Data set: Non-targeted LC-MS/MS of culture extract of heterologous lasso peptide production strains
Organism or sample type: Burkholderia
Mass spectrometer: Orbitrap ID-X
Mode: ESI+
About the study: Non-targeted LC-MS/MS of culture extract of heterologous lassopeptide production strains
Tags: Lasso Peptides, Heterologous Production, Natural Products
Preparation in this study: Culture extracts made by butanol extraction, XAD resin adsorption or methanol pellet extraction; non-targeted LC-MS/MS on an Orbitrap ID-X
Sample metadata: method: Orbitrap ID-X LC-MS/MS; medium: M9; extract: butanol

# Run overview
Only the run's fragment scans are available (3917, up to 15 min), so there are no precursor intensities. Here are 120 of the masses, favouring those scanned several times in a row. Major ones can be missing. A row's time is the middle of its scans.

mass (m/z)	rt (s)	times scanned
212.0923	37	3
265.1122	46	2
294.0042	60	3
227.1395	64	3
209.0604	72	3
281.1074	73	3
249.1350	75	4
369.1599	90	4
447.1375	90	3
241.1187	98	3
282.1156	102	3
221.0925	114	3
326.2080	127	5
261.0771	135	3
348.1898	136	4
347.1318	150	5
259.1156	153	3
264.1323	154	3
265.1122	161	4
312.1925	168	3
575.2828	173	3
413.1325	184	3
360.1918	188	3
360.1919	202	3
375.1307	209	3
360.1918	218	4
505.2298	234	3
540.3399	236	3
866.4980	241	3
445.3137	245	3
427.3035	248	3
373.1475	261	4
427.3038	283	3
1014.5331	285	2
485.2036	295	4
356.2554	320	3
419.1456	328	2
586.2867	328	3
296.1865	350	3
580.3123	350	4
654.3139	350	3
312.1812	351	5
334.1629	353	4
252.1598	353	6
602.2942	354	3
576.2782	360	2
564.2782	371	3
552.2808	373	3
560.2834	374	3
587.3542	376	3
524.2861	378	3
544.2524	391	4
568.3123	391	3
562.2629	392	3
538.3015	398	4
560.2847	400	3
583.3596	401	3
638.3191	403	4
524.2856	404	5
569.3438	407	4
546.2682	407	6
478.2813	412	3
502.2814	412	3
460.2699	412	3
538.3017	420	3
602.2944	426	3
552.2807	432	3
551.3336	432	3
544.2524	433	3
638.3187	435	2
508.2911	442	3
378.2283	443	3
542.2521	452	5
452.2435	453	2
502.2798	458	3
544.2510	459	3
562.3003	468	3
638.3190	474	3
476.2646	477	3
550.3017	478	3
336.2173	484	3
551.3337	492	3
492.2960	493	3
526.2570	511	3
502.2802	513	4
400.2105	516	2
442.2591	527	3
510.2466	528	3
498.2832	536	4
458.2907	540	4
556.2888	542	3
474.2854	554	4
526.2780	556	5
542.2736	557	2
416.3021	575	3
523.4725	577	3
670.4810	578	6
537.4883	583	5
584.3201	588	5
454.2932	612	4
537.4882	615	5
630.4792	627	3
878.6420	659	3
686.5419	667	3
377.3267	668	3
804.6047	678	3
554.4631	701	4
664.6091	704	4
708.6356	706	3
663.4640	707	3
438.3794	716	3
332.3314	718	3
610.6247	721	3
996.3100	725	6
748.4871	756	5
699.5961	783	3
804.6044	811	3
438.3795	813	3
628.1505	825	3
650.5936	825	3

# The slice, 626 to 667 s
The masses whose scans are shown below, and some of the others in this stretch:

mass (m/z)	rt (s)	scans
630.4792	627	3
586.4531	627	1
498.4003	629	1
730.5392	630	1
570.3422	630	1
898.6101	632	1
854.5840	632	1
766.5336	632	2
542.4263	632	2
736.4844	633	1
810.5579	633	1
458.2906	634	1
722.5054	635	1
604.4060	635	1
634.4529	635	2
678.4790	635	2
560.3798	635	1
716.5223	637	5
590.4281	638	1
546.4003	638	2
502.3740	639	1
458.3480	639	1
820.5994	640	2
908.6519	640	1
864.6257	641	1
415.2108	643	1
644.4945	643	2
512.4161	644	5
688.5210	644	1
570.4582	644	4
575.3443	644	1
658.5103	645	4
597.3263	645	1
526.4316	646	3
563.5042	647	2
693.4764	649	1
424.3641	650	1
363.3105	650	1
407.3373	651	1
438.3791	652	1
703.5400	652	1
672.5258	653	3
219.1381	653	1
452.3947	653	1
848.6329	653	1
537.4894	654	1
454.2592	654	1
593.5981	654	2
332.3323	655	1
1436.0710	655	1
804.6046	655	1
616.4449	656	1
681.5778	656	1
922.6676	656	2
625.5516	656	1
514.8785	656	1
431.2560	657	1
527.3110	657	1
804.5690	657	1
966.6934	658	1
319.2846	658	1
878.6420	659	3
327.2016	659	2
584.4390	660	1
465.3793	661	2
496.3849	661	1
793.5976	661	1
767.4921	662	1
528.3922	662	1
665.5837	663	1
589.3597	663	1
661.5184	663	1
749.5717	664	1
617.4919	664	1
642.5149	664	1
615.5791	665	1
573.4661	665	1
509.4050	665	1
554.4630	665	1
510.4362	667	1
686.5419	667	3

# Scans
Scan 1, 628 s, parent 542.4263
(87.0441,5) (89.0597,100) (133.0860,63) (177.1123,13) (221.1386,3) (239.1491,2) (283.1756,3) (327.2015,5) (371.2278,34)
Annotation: Likely formula C27H56O9 ([M+NH4]+, ion C27H60NO9+). Confidence 0.99.
Peak formulas, by exact mass: 371.2278 = C16H35O9+ (loss of C11H25N); 327.2015 = C14H31O8+; 177.1123 = C8H17O4+; 133.0860 = C6H13O3+; 89.0597 = C4H9O2+; 87.0441 = C4H7O2+
Chance of each structure for C27H56O9 [M+NH4]+: CCCCCCCCCCCOCCOCCOCCOCCOCCOCCOCCOCCO 18%; CCCCCCCCCC(C)OCCOCCOCCOCCOCCOCCOCCOCCO (in silico) 10%; CCCCCCCCC(CC)OCCOCCOCCOCCOCCOCCOCCOCCO (in silico) 4%; none of these 68%

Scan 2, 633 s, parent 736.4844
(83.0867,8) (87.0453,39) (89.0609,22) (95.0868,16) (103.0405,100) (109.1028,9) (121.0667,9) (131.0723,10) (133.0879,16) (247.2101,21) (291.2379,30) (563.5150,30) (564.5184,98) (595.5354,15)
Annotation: Composition C37H70NO13+; not identified further. A better scan would help confirm this.

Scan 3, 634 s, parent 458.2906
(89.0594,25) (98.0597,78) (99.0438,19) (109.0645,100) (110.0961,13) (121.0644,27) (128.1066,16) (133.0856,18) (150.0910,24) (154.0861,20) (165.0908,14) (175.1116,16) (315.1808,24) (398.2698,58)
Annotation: Composition C27H40NO5+; not identified further. Confidence 1.00.
Peak formulas, by exact mass: 398.2698 = C25H36NO3+ (loss of C2H4O2); 175.1116 = C12H15O+; 165.0908 = C10H13O2+; 154.0861 = C8H12NO2+; 150.0910 = C9H12NO+; 128.1066 = C7H14NO+; 121.0644 = C8H9O+; 110.0961 = C7H12N+; 109.0645 = C7H9O+; 99.0438 = C5H7O2+; 98.0597 = C5H8NO+

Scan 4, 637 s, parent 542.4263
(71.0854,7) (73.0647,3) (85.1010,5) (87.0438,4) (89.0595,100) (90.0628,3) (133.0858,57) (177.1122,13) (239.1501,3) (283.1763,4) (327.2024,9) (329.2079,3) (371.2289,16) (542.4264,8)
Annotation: Level 3: related to the [M+NH4]+ ion of Polidocanol, CCCCCCCCCCCCOCCOCCOCCOCCOCCOCCOCCOCCOCCO, with -C3H6O (-58.0419 Da). Ion C27H60NO9+, neutral C27H56O9. Treat the relationship as a lead only.
Peak formulas, by exact mass: 542.4264 = precursor; 371.2289 = C16H35O9+ (loss of C11H25N); 327.2024 = C14H31O8+; 283.1763 = C12H27O7+; 177.1122 = C8H17O4+; 133.0858 = C6H13O3+; 89.0595 = C4H9O2+; 87.0438 = C4H7O2+; 85.1010 = C6H13+; 73.0647 = C4H9O+; 71.0854 = C5H11+

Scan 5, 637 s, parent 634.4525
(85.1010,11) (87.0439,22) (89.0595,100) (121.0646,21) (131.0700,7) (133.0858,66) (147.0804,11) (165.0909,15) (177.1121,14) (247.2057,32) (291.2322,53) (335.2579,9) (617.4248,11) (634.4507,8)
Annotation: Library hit: Nonoxynol-9; C33H60O10; [M+NH4]+; CCCCCCCCCc1ccc(OCCOCCOCCOCCOCCOCCOCCOCCOCCO)cc1.
Peak formulas, by exact mass: 634.4507 = precursor; 617.4248 = C33H61O10+ (loss of NH3); 335.2579 = C21H35O3+ (piece *CCOCCOCCOc1ccc(CCCCCCCCC)cc1); 291.2322 = C19H31O2+ (piece *CCOCCOc1ccc(CCCCCCCCC)cc1); 247.2057 = C17H27O+ (piece *CCOc1ccc(CCCCCCCCC)cc1); 177.1121 = C8H17O4+ (piece *CCOCCOCCOCCO); 165.0909 = C10H13O2+; 147.0804 = C10H11O+; 133.0858 = C6H13O3+ (piece *CCOCCOCCO); 131.0700 = C6H11O3+; 121.0646 = C8H9O+; 89.0595 = C4H9O2+ (piece *CCOCCO); 87.0439 = C4H7O2+; 85.1010 = C6H13+ (piece *CCCCCC)

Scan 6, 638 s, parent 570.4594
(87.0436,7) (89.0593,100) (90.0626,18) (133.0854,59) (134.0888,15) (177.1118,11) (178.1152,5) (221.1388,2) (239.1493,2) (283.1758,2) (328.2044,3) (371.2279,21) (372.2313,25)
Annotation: Likely formula C29H60O9 ([M+NH4]+, ion C29H64NO9+). Confidence 0.96.
Peak formulas, by exact mass: 371.2279 = C16H35O9+ (loss of C13H29N); 177.1118 = C8H17O4+; 133.0854 = C6H13O3+; 89.0593 = C4H9O2+; 87.0436 = C4H7O2+
Chance of each structure for C29H60O9 [M+NH4]+: CCCCCCCCCCCC(C)OCCOCCOCCOCCOCCOCCOCCOCCO 26%; CCCCCCCCCCCCCOCCOCCOCCOCCOCCOCCOCCOCCO 14%; CCCCCCCCCCC(CC)OCCOCCOCCOCCOCCOCCOCCOCCO (in silico) 4%; CCCCCCC(CCCCCC)OCCOCCOCCOCCOCCOCCOCCOCCO (in silico) 3%; none of these 53%

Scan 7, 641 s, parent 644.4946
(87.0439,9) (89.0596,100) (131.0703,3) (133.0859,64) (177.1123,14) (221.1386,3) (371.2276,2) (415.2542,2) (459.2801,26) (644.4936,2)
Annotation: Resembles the [M+NH4]+ spectrum of Polidocanol (CCCCCCCCCCCCOCCOCCOCCOCCOCCOCCOCCOCCOCCO, m/z 600.4681); the precursor differs by +C2H4O. Ion C32H70NO11+, neutral C32H66O11. Treat the relationship as a lead only.
Peak formulas, by exact mass: 644.4936 = precursor; 459.2801 = C20H43O11+ (loss of C12H27N); 415.2542 = C18H39O10+; 371.2276 = C16H35O9+; 221.1386 = C10H21O5+; 177.1123 = C8H17O4+; 133.0859 = C6H13O3+; 131.0703 = C6H11O3+; 89.0596 = C4H9O2+; 87.0439 = C4H7O2+

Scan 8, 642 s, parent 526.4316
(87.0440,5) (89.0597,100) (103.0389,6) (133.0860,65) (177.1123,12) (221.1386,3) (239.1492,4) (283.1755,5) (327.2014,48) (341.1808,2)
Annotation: Likely formula C27H56O8 ([M+NH4]+, ion C27H60NO8+). Confidence 0.99. Class: Organooxygen compounds.
Peak formulas, by exact mass: 327.2014 = C14H31O8+ (loss of C13H29N); 283.1755 = C12H27O7+; 239.1492 = C10H23O6+; 103.0389 = C4H7O3+; 87.0440 = C4H7O2+
Chance of each structure for C27H56O8 [M+NH4]+: CCCCCCCCCCCCCOCCOCCOCCOCCOCCOCCOCCO 19%; CCCCCCCCCCCC(C)OCCOCCOCCOCCOCCOCCOCCO (in silico) 10%; none of these 71%

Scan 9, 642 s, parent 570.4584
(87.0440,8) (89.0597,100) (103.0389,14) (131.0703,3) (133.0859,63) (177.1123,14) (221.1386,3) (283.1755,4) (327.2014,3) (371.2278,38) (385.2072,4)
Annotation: Likely formula C29H60O9 ([M+NH4]+, ion C29H64NO9+). Confidence 0.95.
Peak formulas, by exact mass: 371.2278 = C16H35O9+ (loss of C13H29N); 177.1123 = C8H17O4+; 133.0859 = C6H13O3+; 103.0389 = C4H7O3+; 89.0597 = C4H9O2+; 87.0440 = C4H7O2+
Chance of each structure for C29H60O9 [M+NH4]+: CCCCCCCCCCCC(C)OCCOCCOCCOCCOCCOCCOCCOCCO 26%; CCCCCCCCCCCCCOCCOCCOCCOCCOCCOCCOCCOCCO 14%; CCCCCCCCCCC(CC)OCCOCCOCCOCCOCCOCCOCCOCCO (in silico) 4%; CCCCCCC(CCCCCC)OCCOCCOCCOCCOCCOCCOCCOCCO (in silico) 3%; none of these 53%

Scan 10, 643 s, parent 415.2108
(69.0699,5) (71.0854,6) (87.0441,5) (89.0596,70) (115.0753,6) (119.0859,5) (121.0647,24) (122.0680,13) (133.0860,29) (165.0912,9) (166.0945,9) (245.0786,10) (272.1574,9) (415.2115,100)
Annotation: Fragments with one fitting formula: 133.0860 C6H13O3+, 121.0647 C8H9O+, 119.0859 C9H11+, 115.0753 C6H11O2+, 89.0596 C4H9O2+, 87.0441 C4H7O2+, 71.0854 C5H11+, 69.0699 C5H9+. Commonly read as 133.0860 (polyethylene glycol unit), 89.0596 (polyethylene glycol unit), though other structures fit. No confident formula. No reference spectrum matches.

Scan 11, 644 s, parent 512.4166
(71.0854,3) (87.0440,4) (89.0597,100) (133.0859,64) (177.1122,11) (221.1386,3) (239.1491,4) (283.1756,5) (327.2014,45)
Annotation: Likely formula C26H54O8 ([M+NH4]+, ion C26H58NO8+). Confidence 0.96. Class: Organooxygen compounds.
Peak formulas, by exact mass: 327.2014 = C14H31O8+ (loss of C12H27N); 283.1756 = C12H27O7+; 239.1491 = C10H23O6+; 177.1122 = C8H17O4+; 133.0859 = C6H13O3+; 89.0597 = C4H9O2+; 87.0440 = C4H7O2+

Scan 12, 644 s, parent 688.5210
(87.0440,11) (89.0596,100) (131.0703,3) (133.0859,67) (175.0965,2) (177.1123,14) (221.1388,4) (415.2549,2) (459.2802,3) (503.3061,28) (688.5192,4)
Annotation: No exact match. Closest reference: Polidocanol, CCCCCCCCCCCCOCCOCCOCCOCCOCCOCCOCCOCCOCCO ([M+NH4]+ 600.4681), shifted by +88.0524 (+C4H8O2). Likely C34H70O12, observed as [M+NH4]+. The link is tentative.
Peak formulas, by exact mass: 688.5192 = precursor; 503.3061 = C22H47O12+ (loss of C12H27N); 459.2802 = C20H43O11+; 415.2549 = C18H39O10+; 221.1388 = C10H21O5+; 177.1123 = C8H17O4+; 175.0965 = C8H15O4+; 133.0859 = C6H13O3+; 131.0703 = C6H11O3+; 89.0596 = C4H9O2+; 87.0440 = C4H7O2+

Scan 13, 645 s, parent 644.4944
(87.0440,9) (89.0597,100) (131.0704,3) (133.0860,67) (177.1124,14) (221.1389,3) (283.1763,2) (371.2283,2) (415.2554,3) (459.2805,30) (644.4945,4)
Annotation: Likely formula C32H66O11 ([M+NH4]+, ion C32H70NO11+). Confidence 0.90. Class: Organooxygen compounds.
Peak formulas, by exact mass: 644.4945 = precursor; 459.2805 = C20H43O11+ (loss of C12H27N); 177.1124 = C8H17O4+; 133.0860 = C6H13O3+; 89.0597 = C4H9O2+; 87.0440 = C4H7O2+
Chance of each structure for C32H66O11 [M+NH4]+: CCCCCCCCCCCCOCCOCCOCCOCCOCCOCCOCCOCCOCCOCCO 37%; CC(C)CC(C)CC(CC(C)C)OCCOCCOCCOCCOCCOCCOCCOCCOCCOCCO 6%; CCCCCCCCCCC(C)OCCOCCOCCOCCOCCOCCOCCOCCOCCOCCO (in silico) 4%; none of these 53%

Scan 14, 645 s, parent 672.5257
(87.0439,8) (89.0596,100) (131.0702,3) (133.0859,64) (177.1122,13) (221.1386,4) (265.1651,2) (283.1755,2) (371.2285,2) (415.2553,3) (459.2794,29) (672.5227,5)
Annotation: Likely formula C34H70O11 ([M+NH4]+, ion C34H74NO11+). Confidence 0.93.
Peak formulas, by exact mass: 672.5227 = precursor; 459.2794 = C20H43O11+; 177.1122 = C8H17O4+; 133.0859 = C6H13O3+; 89.0596 = C4H9O2+; 87.0439 = C4H7O2+
Chance of each structure for C34H70O11 [M+NH4]+: CCCCCCCCCCCCCCOCCOCCOCCOCCOCCOCCOCCOCCOCCOCCO 28%; CCCCCCCCCCCCC(C)OCCOCCOCCOCCOCCOCCOCCOCCOCCOCCO (in silico) 5%; none of these 67%

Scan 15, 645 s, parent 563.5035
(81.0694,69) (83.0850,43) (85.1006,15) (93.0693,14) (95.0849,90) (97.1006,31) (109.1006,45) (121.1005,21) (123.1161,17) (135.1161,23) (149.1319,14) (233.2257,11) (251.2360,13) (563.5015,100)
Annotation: Composition C36H67O4+; not identified further. Confidence 0.99.
Peak formulas, by exact mass: 563.5015 = precursor; 251.2360 = C17H31O+; 233.2257 = C17H29+; 149.1319 = C11H17+; 135.1161 = C10H15+; 123.1161 = C9H15+; 121.1005 = C9H13+; 109.1006 = C8H13+; 97.1006 = C7H13+; 95.0849 = C7H11+; 93.0693 = C7H9+; 85.1006 = C6H13+; 83.0850 = C6H11+; 81.0694 = C6H9+

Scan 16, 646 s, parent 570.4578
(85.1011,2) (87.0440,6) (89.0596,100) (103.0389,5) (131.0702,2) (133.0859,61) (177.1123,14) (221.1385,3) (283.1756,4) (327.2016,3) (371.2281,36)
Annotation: Likely formula C29H60O9 ([M+NH4]+, ion C29H64NO9+). Confidence 0.96.
Peak formulas, by exact mass: 371.2281 = C16H35O9+ (loss of C13H29N); 283.1756 = C12H27O7+; 177.1123 = C8H17O4+; 133.0859 = C6H13O3+; 103.0389 = C4H7O3+; 89.0596 = C4H9O2+; 87.0440 = C4H7O2+
Chance of each structure for C29H60O9 [M+NH4]+: CCCCCCCCCCCC(C)OCCOCCOCCOCCOCCOCCOCCOCCO 26%; CCCCCCCCCCCCCOCCOCCOCCOCCOCCOCCOCCOCCO 14%; CCCCCCCCCCC(CC)OCCOCCOCCOCCOCCOCCOCCOCCO (in silico) 4%; CCCCCCC(CCCCCC)OCCOCCOCCOCCOCCOCCOCCOCCO (in silico) 3%; none of these 53%

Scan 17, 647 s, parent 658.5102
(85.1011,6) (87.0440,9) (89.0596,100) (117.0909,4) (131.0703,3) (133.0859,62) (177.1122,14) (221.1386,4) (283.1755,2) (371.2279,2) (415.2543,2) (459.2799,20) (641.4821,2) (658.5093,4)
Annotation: Level 3: related to the [M+NH4]+ ion of Polidocanol, CCCCCCCCCCCCOCCOCCOCCOCCOCCOCCOCCOCCOCCO, with +C3H6O (+58.0419 Da). So [M+NH4]+ of C33H68O11. Treat the relationship as a lead only.
Peak formulas, by exact mass: 658.5093 = precursor; 641.4821 = C33H69O11+ (loss of NH3); 415.2543 = C18H39O10+; 371.2279 = C16H35O9+; 283.1755 = C12H27O7+; 221.1386 = C10H21O5+; 177.1122 = C8H17O4+; 133.0859 = C6H13O3+; 131.0703 = C6H11O3+; 117.0909 = C6H13O2+; 89.0596 = C4H9O2+; 87.0440 = C4H7O2+; 85.1011 = C6H13+

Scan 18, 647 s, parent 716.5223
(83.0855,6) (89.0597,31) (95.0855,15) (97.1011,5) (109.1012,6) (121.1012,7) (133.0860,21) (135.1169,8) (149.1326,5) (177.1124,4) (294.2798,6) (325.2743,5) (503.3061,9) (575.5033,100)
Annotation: Fragments are those of a phosphatidylethanolamine. Mass fits PE 34:2, C39H74NO8P, as [M+H]+.
Peak formulas, by exact mass: 575.5033 = C37H67O4+ (loss of C2H8NO4P); 325.2743 = C20H37O3+; 294.2798 = C19H36NO+; 149.1326 = C11H17+; 135.1169 = C10H15+; 121.1012 = C9H13+; 109.1012 = C8H13+; 97.1011 = C7H13+; 95.0855 = C7H11+; 83.0855 = C6H11+

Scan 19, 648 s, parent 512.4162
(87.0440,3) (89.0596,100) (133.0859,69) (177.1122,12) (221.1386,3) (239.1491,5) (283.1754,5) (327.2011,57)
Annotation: Likely formula C26H54O8 ([M+NH4]+, ion C26H58NO8+). Confidence 0.96.
Peak formulas, by exact mass: 327.2011 = C14H31O8+ (loss of C12H27N); 283.1754 = C12H27O7+; 239.1491 = C10H23O6+; 177.1122 = C8H17O4+; 133.0859 = C6H13O3+; 89.0596 = C4H9O2+

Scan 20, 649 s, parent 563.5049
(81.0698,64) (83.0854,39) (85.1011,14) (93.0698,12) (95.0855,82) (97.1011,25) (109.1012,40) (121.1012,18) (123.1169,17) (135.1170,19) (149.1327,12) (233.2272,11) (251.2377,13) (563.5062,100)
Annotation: Composition C36H67O4+; not identified further. Confidence 0.99.
Peak formulas, by exact mass: 563.5062 = precursor; 251.2377 = C17H31O+; 233.2272 = C17H29+; 149.1327 = C11H17+; 135.1170 = C10H15+; 123.1169 = C9H15+; 121.1012 = C9H13+; 109.1012 = C8H13+; 97.1011 = C7H13+; 95.0855 = C7H11+; 93.0698 = C7H9+; 85.1011 = C6H13+; 83.0854 = C6H11+; 81.0698 = C6H9+

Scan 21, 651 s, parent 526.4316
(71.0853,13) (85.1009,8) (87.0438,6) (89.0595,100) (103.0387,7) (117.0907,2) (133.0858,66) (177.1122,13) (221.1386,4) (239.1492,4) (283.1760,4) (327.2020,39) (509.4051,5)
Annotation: Likely formula C27H56O8 ([M+NH4]+, ion C27H60NO8+). Confidence 0.98.
Peak formulas, by exact mass: 509.4051 = C27H57O8+ (loss of NH3); 327.2020 = C14H31O8+ (loss of C13H29N); 283.1760 = C12H27O7+; 239.1492 = C10H23O6+; 103.0387 = C4H7O3+; 87.0438 = C4H7O2+; 85.1009 = C6H13+; 71.0853 = C5H11+
Chance of each structure for C27H56O8 [M+NH4]+: CCCCCCCCCCCCCOCCOCCOCCOCCOCCOCCOCCO 19%; CCCCCCCCCCCC(C)OCCOCCOCCOCCOCCOCCOCCO (in silico) 10%; none of these 71%

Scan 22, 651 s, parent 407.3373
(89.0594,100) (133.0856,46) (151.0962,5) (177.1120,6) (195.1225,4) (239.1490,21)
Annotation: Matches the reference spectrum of Laureth-5. Formula C22H46O6, ion [M+H]+, structure CCCCCCCCCCCCOCCOCCOCCOCCOCCO. The spectrum does not place double bonds or branches.
Peak formulas, by exact mass: 239.1490 = C10H23O6+ (loss of C12H24); 195.1225 = C8H19O5+; 151.0962 = C6H15O4+

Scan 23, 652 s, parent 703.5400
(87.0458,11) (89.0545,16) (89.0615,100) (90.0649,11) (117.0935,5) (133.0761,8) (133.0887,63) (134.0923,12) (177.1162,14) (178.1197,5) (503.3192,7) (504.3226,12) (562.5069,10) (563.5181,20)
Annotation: Best ion formula, uncertain: C35H76NO12+. What was isolated is the M+1 isotope of that ion.

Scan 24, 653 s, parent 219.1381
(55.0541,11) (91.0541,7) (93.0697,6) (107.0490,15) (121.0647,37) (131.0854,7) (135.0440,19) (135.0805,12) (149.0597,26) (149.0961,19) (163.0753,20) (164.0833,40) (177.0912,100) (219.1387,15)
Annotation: Composition C14H19O2+; not identified further. Confidence 0.98.
Peak formulas, by exact mass: 219.1387 = precursor; 177.0912 = C11H13O2+ (loss of C3H6); 164.0833 = C10H12O2+•; 163.0753 = C10H11O2+ (loss of C4H8); 149.0961 = C10H13O+ (loss of C4H6O); 149.0597 = C9H9O2+ (loss of C5H10); 135.0805 = C9H11O+ (loss of C5H8O); 135.0440 = C8H7O2+ (loss of C6H12); 131.0854 = C10H11+ (loss of C4H8O2); 121.0647 = C8H9O+ (loss of C6H10O); 107.0490 = C7H7O+ (loss of C7H12O); 93.0697 = C7H9+ (loss of C7H10O2); 91.0541 = C7H7+ (loss of C7H12O2); 55.0541 = C4H7+ (loss of C10H12O2)
Chance of each structure: 2,2,7,7-tetramethyl-3,6-dihydrofuro[3,2-g][1]benzofuran, CC1(C)Cc2ccc3c(c2O1)OC(C)(C)C3 as [M+H]+ 23%; 2,2-dimethyl-7-(2-methylprop-2-enoxy)-3H-1-benzofuran, C=C(C)COc1cccc2c1OC(C)(C)C2 as [M+H]+ 5%; CC(C)(O)COc1cccc2c1OC(C)(C)C2 as [M+H-H2O]+ 4%; 3,7-dimethyl-2,3,4,7,8,9-hexahydropyrano[2,3-g]chromene, CC1COc2cc3c(cc2C1)OC(C)CC3 as [M+H]+ 3%; none of these 65%

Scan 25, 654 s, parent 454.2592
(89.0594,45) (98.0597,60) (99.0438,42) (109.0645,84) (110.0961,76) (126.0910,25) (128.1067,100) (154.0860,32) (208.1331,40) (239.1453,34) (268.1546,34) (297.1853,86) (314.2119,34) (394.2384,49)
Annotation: Tentatively C=C1CC2(CO2)C(O)C(C=CC(C)=CCC2OC(C)C(NC(=O)C=CC(C)OC(C)=O)CC2C)O1 or a related isomer (C27H39NO7, [M+H-2H2O]+). Confidence 0.51.
Peak formulas, by exact mass: 394.2384 = C25H32NO3+ (loss of C2H4O2); 314.2119 = C20H28NO2+ (loss of C7H8O3); 297.1853 = C20H25O2+ (loss of C7H11NO3); 268.1546 = C14H22NO4+ (loss of C13H14O); 208.1331 = C12H18NO2+; 154.0860 = C8H12NO2+; 128.1067 = C7H14NO+; 126.0910 = C7H12NO+; 110.0961 = C7H12N+; 109.0645 = C7H9O+; 99.0438 = C5H7O2+; 98.0597 = C5H8NO+
Chance of each structure for C27H39NO7 [M+H-2H2O]+: C=C1CC2(CO2)C(O)C(C=CC(C)=CCC2OC(C)C(NC(=O)C=CC(C)OC(C)=O)CC2C)O1 32%; none of these 68%

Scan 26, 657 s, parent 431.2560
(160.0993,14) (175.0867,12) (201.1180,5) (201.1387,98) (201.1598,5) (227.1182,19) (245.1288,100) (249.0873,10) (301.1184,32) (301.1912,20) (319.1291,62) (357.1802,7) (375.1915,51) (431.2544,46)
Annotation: Losses from the precursor: C4H8 to 375.1915. Tentative formulas, best first: C24H35N2O5+ 0.20. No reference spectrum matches.

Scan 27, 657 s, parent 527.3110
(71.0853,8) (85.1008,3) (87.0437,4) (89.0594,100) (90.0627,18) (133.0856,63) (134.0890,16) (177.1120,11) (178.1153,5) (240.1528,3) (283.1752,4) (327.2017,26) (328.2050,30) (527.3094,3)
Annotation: Fragments with one fitting formula: 89.0594 C4H9O2+, 71.0853 C5H11+. Commonly read as 89.0594 (polyethylene glycol unit), though other structures fit. No confident formula. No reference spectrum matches.

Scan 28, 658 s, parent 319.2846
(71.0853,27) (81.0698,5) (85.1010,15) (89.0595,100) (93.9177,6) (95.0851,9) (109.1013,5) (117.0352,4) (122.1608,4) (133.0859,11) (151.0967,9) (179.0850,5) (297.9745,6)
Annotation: Tentatively Triethylene Glycol Monododecyl Ether, CCCCCCCCCCCCOCCOCCOCCO or a related isomer (C18H38O4, [M+H]+). Confidence 0.59. Class: Organooxygen compounds.
Peak formulas, by exact mass: 151.0967 = C6H15O4+ (loss of C12H24); 109.1013 = C8H13+; 95.0851 = C7H11+; 85.1010 = C6H13+; 81.0698 = C6H9+; 71.0853 = C5H11+

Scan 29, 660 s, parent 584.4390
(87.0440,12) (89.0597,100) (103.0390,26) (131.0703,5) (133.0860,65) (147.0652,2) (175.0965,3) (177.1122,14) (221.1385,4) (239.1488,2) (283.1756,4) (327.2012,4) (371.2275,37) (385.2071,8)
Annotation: Likely formula C29H58O10 ([M+NH4]+, ion C29H62NO10+). Confidence 0.99.
Peak formulas, by exact mass: 385.2071 = C16H33O10+ (loss of C13H29N); 371.2275 = C16H35O9+; 283.1756 = C12H27O7+; 177.1122 = C8H17O4+; 133.0860 = C6H13O3+; 131.0703 = C6H11O3+; 103.0390 = C4H7O3+; 89.0597 = C4H9O2+; 87.0440 = C4H7O2+
Chance of each structure for C29H58O10 [M+NH4]+: CCCCCCCCCCCCC(=O)OCCOCCOCCOCCOCCOCCOCCOCCO (in silico) 11%; none of these 89%

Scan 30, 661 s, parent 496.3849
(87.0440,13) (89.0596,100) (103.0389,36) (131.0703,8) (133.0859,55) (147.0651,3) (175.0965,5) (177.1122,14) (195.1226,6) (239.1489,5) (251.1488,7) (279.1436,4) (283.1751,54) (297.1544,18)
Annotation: Likely formula C25H50O8 ([M+NH4]+, ion C25H54NO8+). Confidence 0.94.
Peak formulas, by exact mass: 297.1544 = C12H25O8+ (loss of C13H29N); 283.1751 = C12H27O7+; 251.1488 = C11H23O6+; 239.1489 = C10H23O6+; 195.1226 = C8H19O5+; 177.1122 = C8H17O4+; 175.0965 = C8H15O4+; 133.0859 = C6H13O3+; 131.0703 = C6H11O3+; 103.0389 = C4H7O3+; 89.0596 = C4H9O2+; 87.0440 = C4H7O2+
Chance of each structure for C25H50O8 [M+NH4]+: CCCCCCCCCCCCCOCCOCCOCCOCCOCCOCC(=O)O 7%; CCCCCCCCCCCCCOC(=O)COCCOCCOCCOCCOCCO (in silico) 3%; none of these 90%

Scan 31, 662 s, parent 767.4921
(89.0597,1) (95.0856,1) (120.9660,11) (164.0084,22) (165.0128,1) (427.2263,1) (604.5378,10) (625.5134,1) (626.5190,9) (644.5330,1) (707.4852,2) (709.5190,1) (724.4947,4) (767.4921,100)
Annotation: Best ion formula, uncertain: C37H76KO13+. This ion alone may not settle the call.

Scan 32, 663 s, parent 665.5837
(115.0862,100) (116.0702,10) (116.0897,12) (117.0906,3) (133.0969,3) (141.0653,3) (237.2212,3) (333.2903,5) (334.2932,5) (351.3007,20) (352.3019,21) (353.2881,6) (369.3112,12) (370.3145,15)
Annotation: Likely formula C40H76N2O5 ([M+H]+, ion C40H77N2O5+). Confidence 0.97.
Peak formulas, by exact mass: 369.3112 = C21H41N2O3+; 351.3007 = C21H39N2O2+; 333.2903 = C21H37N2O+; 116.0702 = C5H10NO2+; 115.0862 = C5H11N2O+
Chance of each structure for C40H76N2O5 [M+H]+: CCCCCCCCCCCCCC(CC(=O)NC(CCCN)C(=O)O)OC(=O)CCCCCCCCCC1CC1CCCCCC 10%; CCCCCCCCCC=CCCCCCCCC(=O)OC(CCCCCCCC)CCCCCCC(=O)NC(CCCN)C(=O)O 8%; none of these 82%

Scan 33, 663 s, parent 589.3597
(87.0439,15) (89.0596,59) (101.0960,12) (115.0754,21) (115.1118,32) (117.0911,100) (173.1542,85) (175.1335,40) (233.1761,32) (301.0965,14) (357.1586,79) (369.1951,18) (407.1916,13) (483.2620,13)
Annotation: Fragments with one fitting formula: 173.1542 C10H21O2+, 117.0911 C6H13O2+, 115.1118 C7H15O+, 115.0754 C6H11O2+, 101.0960 C6H13O+, 89.0596 C4H9O2+, 87.0439 C4H7O2+. Commonly read as 89.0596 (polyethylene glycol unit), though other structures fit. Tentative formulas, best first: C31H49N4O7+ 0.12. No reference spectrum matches.

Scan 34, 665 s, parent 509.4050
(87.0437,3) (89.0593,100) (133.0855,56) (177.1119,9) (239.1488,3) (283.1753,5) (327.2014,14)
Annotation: Likely formula C27H56O8 ([M+H]+, ion C27H57O8+). Confidence 0.97. Class: Organooxygen compounds.
Peak formulas, by exact mass: 327.2014 = C14H31O8+ (loss of C13H26); 283.1753 = C12H27O7+
Chance of each structure for C27H56O8 [M+H]+: CCCCCCCCCCCCCOCCOCCOCCOCCOCCOCCOCCO 17%; CCCCCCCCCCCC(C)OCCOCCOCCOCCOCCOCCOCCO (in silico) 8%; CC(C)CCCCCCCCCCOCCOCCOCCOCCOCCOCCOCCO 4%; none of these 71%

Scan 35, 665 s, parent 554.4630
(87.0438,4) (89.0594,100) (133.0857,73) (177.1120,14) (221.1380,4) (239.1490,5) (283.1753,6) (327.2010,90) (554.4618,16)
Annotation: Likely formula C29H60O8 ([M+NH4]+, ion C29H64NO8+). Confidence 0.99.
Peak formulas, by exact mass: 554.4618 = precursor; 327.2010 = C14H31O8+; 283.1753 = C12H27O7+; 239.1490 = C10H23O6+; 87.0438 = C4H7O2+
Chance of each structure for C29H60O8 [M+NH4]+: CCCCCCCCCCCCCCCOCCOCCOCCOCCOCCOCCOCCO 24%; CCCCCCCCCCCCCC(C)OCCOCCOCCOCCOCCOCCOCCO (in silico) 6%; none of these 70%

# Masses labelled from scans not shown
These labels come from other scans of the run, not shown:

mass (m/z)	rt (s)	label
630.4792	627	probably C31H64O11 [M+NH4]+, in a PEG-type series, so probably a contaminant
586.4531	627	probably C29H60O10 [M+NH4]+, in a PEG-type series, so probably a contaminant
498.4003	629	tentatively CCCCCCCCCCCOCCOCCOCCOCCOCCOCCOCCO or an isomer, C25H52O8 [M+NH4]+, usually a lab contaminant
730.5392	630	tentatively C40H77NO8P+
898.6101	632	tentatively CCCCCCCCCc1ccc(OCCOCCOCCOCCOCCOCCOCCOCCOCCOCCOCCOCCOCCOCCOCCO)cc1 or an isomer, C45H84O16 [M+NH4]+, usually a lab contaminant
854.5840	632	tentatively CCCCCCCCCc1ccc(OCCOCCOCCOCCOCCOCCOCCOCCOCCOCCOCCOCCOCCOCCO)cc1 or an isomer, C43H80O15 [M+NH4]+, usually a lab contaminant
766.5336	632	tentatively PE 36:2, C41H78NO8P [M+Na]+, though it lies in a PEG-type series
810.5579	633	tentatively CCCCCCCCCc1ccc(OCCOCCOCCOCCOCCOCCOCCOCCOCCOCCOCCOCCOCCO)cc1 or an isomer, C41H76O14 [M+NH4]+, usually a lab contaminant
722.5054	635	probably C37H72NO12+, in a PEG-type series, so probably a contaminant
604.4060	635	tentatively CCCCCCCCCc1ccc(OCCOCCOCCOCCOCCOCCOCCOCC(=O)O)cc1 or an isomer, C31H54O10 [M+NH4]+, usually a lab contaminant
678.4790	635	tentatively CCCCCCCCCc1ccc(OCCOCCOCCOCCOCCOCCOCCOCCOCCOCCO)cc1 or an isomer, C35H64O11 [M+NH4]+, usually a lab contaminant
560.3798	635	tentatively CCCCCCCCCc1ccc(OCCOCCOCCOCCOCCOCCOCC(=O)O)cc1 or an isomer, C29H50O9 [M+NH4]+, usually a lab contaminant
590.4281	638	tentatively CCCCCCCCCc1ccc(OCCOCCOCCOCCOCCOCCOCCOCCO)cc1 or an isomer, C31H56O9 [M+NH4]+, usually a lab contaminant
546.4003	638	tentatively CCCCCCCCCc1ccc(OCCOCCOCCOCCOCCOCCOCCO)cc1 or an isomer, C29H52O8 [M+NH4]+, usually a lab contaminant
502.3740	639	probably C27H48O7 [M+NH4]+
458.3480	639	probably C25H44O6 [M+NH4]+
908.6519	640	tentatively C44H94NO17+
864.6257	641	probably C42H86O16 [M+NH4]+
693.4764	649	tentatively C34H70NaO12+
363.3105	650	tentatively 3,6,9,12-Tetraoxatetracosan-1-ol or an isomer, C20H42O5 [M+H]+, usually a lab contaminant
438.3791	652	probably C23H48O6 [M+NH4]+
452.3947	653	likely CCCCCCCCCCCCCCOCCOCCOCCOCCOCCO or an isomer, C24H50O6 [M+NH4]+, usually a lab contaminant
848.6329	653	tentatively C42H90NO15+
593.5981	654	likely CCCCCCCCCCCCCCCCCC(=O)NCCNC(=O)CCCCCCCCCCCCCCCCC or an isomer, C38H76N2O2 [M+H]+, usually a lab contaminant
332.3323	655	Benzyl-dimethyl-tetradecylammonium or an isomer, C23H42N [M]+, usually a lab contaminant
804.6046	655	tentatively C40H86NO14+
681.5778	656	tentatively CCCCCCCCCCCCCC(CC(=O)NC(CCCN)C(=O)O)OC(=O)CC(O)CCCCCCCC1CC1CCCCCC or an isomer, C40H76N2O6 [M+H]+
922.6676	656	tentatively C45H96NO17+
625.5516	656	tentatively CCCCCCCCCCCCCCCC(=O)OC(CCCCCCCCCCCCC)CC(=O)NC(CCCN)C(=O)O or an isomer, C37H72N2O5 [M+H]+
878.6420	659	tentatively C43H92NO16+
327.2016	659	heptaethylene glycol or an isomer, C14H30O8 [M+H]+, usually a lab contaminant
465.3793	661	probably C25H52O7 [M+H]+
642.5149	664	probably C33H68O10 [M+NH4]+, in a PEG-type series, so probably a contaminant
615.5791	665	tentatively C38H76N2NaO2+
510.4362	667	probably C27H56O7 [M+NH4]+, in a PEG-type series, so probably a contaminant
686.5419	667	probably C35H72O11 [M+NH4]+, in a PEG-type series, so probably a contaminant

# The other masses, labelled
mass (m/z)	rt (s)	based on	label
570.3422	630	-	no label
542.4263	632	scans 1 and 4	probably C27H56O9 [M+NH4]+, in a PEG-type series, so probably a contaminant
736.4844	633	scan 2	probably C37H70NO13+
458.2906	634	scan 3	C27H40NO5+
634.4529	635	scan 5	putatively Nonoxynol-9, C33H60O10 [M+NH4]+, usually a lab contaminant
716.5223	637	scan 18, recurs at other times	PE 34:2, C39H74NO8P [M+H]+ (perhaps background, or a peak's tail)
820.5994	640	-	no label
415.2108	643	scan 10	no label
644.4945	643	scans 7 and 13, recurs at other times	probably C32H66O11 [M+NH4]+ (perhaps background, or a peak's tail)
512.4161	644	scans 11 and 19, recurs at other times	probably C26H54O8 [M+NH4]+ (perhaps background, or a peak's tail)
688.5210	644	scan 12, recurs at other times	probably C34H70O12 [M+NH4]+ (perhaps background, or a peak's tail)
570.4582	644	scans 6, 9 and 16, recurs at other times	probably C29H60O9 [M+NH4]+ (perhaps background, or a peak's tail)
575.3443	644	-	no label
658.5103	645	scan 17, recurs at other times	probably C33H68O11 [M+NH4]+ (perhaps background, or a peak's tail)
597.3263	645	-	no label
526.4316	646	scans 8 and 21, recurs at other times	probably C27H56O8 [M+NH4]+ (perhaps background, or a peak's tail)
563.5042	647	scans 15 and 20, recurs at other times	C36H67O4+ (perhaps background, or a peak's tail)
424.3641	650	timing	probably [M+NH4]+ of the molecule that gives 407.3373 (putatively Laureth-5 or an isomer), usually a lab contaminant
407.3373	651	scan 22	putatively Laureth-5 or an isomer, C22H46O6 [M+H]+, usually a lab contaminant
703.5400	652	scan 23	perhaps an isotope peak of C35H76NO12+
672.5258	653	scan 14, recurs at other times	probably C34H70O11 [M+NH4]+ (perhaps background, or a peak's tail)
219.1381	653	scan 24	C14H19O2+
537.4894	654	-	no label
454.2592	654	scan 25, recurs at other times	tentatively C=C1CC2(CO2)C(O)C(C=CC(C)=CCC2OC(C)C(NC(=O)C=CC(C)OC(C)=O)CC2C)O1 or an isomer, C27H39NO7 [M+H-2H2O]+ (perhaps background, or a peak's tail)
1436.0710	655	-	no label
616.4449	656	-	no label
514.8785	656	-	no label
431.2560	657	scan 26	no label
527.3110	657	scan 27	no label
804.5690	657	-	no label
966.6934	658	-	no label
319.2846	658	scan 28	tentatively Triethylene Glycol Monododecyl Ether or an isomer, C18H38O4 [M+H]+, usually a lab contaminant
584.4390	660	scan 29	probably C29H58O10 [M+NH4]+
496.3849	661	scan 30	probably C25H50O8 [M+NH4]+
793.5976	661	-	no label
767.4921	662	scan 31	tentatively C37H76KO13+
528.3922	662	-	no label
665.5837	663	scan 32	probably C40H76N2O5 [M+H]+
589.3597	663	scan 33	no label
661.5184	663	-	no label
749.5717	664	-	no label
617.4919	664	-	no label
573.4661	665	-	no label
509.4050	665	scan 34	probably C27H56O8 [M+H]+
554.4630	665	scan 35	probably C29H60O8 [M+NH4]+, in a PEG-type series, so probably a contaminant

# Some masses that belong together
- At 651 s, 2 masses probably come from one molecule, putatively Laureth-5 or an isomer (C22H46O6), usually a lab contaminant: 407.3373 [M+H]+ and 424.3641 [M+NH4]+.